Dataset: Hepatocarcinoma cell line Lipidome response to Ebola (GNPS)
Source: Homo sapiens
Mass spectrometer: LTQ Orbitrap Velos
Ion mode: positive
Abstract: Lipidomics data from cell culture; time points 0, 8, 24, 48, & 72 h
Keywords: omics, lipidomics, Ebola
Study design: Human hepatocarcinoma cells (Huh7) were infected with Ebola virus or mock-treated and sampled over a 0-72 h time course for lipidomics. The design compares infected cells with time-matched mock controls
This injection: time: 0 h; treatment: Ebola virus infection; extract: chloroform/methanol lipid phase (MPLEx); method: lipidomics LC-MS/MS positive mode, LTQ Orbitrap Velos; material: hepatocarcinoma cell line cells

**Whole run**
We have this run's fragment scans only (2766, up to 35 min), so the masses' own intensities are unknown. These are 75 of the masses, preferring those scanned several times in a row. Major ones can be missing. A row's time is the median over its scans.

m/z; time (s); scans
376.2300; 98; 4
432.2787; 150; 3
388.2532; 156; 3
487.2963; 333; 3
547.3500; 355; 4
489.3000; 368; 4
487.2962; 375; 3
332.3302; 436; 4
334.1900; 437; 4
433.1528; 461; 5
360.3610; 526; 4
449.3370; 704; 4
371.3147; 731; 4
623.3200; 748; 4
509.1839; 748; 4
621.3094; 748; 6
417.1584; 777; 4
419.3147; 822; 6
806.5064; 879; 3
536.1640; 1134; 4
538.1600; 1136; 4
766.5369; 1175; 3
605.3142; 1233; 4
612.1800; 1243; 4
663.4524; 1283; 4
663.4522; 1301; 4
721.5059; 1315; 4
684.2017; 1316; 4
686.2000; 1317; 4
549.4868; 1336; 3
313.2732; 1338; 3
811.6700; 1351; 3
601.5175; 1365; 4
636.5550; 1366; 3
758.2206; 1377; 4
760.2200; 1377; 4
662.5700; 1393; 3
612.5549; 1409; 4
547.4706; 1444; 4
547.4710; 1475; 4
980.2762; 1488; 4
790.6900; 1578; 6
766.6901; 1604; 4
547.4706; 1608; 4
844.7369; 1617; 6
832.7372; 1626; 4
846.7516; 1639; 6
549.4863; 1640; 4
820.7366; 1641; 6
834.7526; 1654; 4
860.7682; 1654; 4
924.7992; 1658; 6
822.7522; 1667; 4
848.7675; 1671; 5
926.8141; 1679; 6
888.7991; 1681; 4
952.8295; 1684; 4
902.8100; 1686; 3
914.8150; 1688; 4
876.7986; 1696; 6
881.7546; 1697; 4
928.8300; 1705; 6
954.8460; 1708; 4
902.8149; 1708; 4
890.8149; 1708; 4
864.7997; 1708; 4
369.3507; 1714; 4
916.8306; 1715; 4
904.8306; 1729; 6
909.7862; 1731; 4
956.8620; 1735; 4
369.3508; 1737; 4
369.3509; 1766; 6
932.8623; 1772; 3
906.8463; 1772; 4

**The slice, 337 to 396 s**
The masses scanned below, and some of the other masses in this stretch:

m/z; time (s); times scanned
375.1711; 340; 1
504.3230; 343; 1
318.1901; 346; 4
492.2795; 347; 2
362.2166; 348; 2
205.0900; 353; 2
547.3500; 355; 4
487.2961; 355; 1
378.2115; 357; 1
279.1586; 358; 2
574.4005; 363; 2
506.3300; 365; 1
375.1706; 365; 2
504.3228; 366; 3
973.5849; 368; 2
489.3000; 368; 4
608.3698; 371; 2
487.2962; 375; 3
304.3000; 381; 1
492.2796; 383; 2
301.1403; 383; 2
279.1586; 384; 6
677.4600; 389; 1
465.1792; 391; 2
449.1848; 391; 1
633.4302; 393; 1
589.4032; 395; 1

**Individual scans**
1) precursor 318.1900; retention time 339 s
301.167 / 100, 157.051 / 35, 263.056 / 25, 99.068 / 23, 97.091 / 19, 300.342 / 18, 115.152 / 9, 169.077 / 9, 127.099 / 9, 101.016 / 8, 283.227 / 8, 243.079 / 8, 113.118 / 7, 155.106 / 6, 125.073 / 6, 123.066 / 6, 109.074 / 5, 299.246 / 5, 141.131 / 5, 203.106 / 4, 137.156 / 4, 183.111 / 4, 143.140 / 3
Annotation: Composition C15H28NO6+; not identified further. This scan alone may not settle the call.

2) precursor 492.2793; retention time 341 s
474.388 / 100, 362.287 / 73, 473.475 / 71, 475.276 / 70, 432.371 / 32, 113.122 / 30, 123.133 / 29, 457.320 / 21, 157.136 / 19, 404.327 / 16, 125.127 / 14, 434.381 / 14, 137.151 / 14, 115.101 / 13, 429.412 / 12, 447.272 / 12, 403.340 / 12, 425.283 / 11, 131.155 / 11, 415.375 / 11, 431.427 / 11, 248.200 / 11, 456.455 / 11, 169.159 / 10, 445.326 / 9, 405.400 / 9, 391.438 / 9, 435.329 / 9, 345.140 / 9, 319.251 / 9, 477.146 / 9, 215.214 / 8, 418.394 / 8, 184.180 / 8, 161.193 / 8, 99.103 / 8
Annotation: Composition C23H42NO10+; not identified further. This scan alone may not settle the call. Some main peaks are unassigned, so the spectrum may be mixed.

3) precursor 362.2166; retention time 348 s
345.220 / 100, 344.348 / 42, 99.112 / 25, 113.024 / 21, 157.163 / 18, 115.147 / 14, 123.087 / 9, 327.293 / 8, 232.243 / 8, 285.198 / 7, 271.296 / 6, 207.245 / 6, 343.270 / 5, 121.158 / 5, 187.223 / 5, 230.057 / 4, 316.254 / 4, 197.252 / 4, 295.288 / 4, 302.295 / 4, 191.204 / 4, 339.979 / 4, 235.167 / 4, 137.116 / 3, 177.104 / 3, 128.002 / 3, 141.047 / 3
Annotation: Composition C17H32NO7+; not identified further. This scan alone may not settle the call. Some main peaks are unassigned, so the spectrum may be mixed.

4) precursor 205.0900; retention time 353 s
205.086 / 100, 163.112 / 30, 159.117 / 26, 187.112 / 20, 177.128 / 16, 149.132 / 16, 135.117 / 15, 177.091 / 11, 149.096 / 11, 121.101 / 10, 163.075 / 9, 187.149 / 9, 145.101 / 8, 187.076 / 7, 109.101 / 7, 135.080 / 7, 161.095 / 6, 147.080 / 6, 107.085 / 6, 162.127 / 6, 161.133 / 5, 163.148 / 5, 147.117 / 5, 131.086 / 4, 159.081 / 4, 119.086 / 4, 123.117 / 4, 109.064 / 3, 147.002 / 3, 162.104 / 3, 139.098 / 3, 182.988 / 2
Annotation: Small ions: 159.117 C12H15+, 145.101 C11H13+, 109.101 C8H13+. Formula: undetermined. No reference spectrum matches.

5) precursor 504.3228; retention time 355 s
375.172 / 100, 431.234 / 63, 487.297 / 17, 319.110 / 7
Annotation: Tentative composition C29H47NO4P+.
Possible structures for C29H43O4P [M+NH4]+ (probability):
  CC(C)(C)c1cc2c(c(C(C)(C)C)c1)OP(=O)(O)Oc1c(cc(C(C)(C)C)cc1C(C)(C)C)C2 (0.47)
  something else (0.53)
Assigned peaks:
  319.110: C17H20O4P+
  375.172: C21H28O4P+
  431.234: C25H36O4P+ (C4H11N lost)
  487.297: C29H44O4P+ (NH3 lost)

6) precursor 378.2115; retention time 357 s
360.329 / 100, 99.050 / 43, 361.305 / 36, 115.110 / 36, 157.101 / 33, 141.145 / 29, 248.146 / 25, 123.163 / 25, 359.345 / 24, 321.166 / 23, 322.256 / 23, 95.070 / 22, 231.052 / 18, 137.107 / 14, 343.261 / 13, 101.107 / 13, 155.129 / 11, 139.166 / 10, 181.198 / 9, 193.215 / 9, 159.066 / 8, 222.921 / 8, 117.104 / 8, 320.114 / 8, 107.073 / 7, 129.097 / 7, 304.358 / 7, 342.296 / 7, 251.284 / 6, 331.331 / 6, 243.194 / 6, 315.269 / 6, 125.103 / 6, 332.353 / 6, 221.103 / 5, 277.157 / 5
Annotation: Small ions: 155.129 C7H15N4+, 137.107 C8H13N2+, 101.107 C5H13N2+. Formula: undetermined. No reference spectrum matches.

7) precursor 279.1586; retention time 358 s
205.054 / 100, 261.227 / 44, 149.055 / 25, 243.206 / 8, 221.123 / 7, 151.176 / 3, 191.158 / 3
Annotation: Composition C16H23O4+; not identified further. This scan alone may not settle the call. Some main peaks are unassigned, so the spectrum may be mixed.

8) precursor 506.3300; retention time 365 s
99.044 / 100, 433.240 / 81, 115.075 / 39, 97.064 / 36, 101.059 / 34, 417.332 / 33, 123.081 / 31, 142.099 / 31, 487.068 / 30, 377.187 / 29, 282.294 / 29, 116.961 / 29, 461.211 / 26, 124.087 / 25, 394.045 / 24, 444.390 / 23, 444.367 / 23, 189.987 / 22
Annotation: Small ions: 124.087 C6H10N3+, 115.075 C6H11O2+, 101.059 C5H9O2+, 99.044 C5H7O2+. Formula: undetermined. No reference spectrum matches.

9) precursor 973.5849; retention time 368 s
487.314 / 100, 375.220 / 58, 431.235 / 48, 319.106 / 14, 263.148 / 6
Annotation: Tentative composition C58H87O8P2+. This scan alone may not settle the call.

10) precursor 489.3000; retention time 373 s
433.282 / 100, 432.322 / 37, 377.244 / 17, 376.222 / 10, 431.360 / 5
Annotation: Tentative composition C27H46NaO4S+. Some main peaks are unassigned, so the spectrum may be mixed.

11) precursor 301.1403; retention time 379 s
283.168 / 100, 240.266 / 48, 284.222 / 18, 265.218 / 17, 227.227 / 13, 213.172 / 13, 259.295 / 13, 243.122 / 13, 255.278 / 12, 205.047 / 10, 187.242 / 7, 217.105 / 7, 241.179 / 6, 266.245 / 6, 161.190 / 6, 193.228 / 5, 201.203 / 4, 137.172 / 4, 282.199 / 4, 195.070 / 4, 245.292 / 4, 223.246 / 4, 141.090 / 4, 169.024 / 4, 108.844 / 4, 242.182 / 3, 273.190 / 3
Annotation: Composition C16H22NaO4+; not identified further. Another ion of the same compound would help confirm this. Some main peaks are unassigned, so the spectrum may be mixed.

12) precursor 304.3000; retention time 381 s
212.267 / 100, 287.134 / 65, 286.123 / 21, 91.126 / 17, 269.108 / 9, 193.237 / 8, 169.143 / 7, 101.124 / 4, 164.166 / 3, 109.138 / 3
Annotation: Tentative composition C21H38N+. This scan alone may not settle the call. Some main peaks are unassigned, so the spectrum may be mixed.

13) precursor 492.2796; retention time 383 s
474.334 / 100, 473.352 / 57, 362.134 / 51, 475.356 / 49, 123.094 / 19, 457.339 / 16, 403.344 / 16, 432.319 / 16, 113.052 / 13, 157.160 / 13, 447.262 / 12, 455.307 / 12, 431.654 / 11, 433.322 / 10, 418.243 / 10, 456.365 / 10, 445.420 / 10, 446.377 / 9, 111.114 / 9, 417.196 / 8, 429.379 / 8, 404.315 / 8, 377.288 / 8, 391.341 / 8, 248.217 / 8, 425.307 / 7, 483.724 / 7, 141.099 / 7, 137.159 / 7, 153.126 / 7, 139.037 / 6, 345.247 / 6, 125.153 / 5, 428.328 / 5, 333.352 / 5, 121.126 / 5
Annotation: Composition C23H42NO10+; not identified further. This scan alone may not settle the call. Some main peaks are unassigned, so the spectrum may be mixed.

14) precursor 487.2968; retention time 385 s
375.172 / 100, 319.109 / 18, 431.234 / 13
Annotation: [M+H]+ of C29H43O4P; best candidate, uncertain: CC(C)(C)c1cc2c(c(C(C)(C)C)c1)OP(=O)(O)Oc1c(cc(C(C)(C)C)cc1C(C)(C)C)C2. Likely class: Organic phosphoric acids and derivatives.
Possible structures for C29H43O4P [M+H]+ (probability):
  CC(C)(C)c1cc2c(c(C(C)(C)C)c1)OP(=O)(O)Oc1c(cc(C(C)(C)C)cc1C(C)(C)C)C2 (0.53)
  CC(C)(C)c1ccc2c(C(C)(C)C)c1Cc1c(C(C)(C)C)ccc(c1C(C)(C)C)OP(=O)(O)O2 (0.04)
  COP1(=O)Oc2c(cc(C(C)(C)C)cc2C(C)(C)C)-c2cc(C(C)(C)C)cc(C(C)(C)C)c2O1 (0.04)
  CC(C)(C)c1cc2c(c(C(C)(C)C)c1)Cc1c(cc(C(C)(C)C)cc1C(C)(C)C)OP(=O)(O)O2 (0.04)
  something else (0.35)
Assigned peaks:
  319.109: C17H20O4P+
  375.172: C21H28O4P+
  431.234: C25H36O4P+ (C4H8 lost)

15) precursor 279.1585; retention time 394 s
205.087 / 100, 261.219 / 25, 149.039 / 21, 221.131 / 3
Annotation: Composition C16H23O4+; not identified further. This scan alone may not settle the call.

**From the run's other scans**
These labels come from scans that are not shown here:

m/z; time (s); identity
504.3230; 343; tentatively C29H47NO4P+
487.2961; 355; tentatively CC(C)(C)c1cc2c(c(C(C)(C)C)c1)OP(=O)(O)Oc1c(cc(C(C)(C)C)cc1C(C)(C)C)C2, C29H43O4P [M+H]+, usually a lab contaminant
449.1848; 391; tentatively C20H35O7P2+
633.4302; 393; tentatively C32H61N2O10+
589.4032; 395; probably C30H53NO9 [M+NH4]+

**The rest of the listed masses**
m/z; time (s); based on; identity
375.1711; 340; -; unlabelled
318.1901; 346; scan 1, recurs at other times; probably C15H28NO6+ (perhaps background, or a peak's tail)
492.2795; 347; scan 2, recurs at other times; probably C23H42NO10+ (the spectrum may be mixed) (perhaps background, or a peak's tail)
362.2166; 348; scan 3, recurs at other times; probably C17H32NO7+ (the spectrum may be mixed) (perhaps background, or a peak's tail)
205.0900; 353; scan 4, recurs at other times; unlabelled (perhaps background, or a peak's tail)
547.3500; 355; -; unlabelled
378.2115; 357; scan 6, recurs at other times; unlabelled (perhaps background, or a peak's tail)
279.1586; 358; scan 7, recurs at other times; probably C16H23O4+ (the spectrum may be mixed) (perhaps background, or a peak's tail)
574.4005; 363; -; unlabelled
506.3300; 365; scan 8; unlabelled
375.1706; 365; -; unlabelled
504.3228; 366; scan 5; tentatively C29H47NO4P+
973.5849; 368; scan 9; tentatively C58H87O8P2+
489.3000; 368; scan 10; tentatively C27H46NaO4S+ (the spectrum may be mixed)
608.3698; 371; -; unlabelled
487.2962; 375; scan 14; tentatively CC(C)(C)c1cc2c(c(C(C)(C)C)c1)OP(=O)(O)Oc1c(cc(C(C)(C)C)cc1C(C)(C)C)C2, C29H43O4P [M+H]+, usually a lab contaminant
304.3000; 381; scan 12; tentatively C21H38N+ (the spectrum may be mixed)
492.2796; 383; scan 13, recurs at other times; probably C23H42NO10+ (the spectrum may be mixed) (perhaps background, or a peak's tail)
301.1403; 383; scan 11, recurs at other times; probably C16H22NaO4+ (the spectrum may be mixed) (perhaps background, or a peak's tail)
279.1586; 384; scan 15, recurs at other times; probably C16H23O4+ (perhaps background, or a peak's tail)
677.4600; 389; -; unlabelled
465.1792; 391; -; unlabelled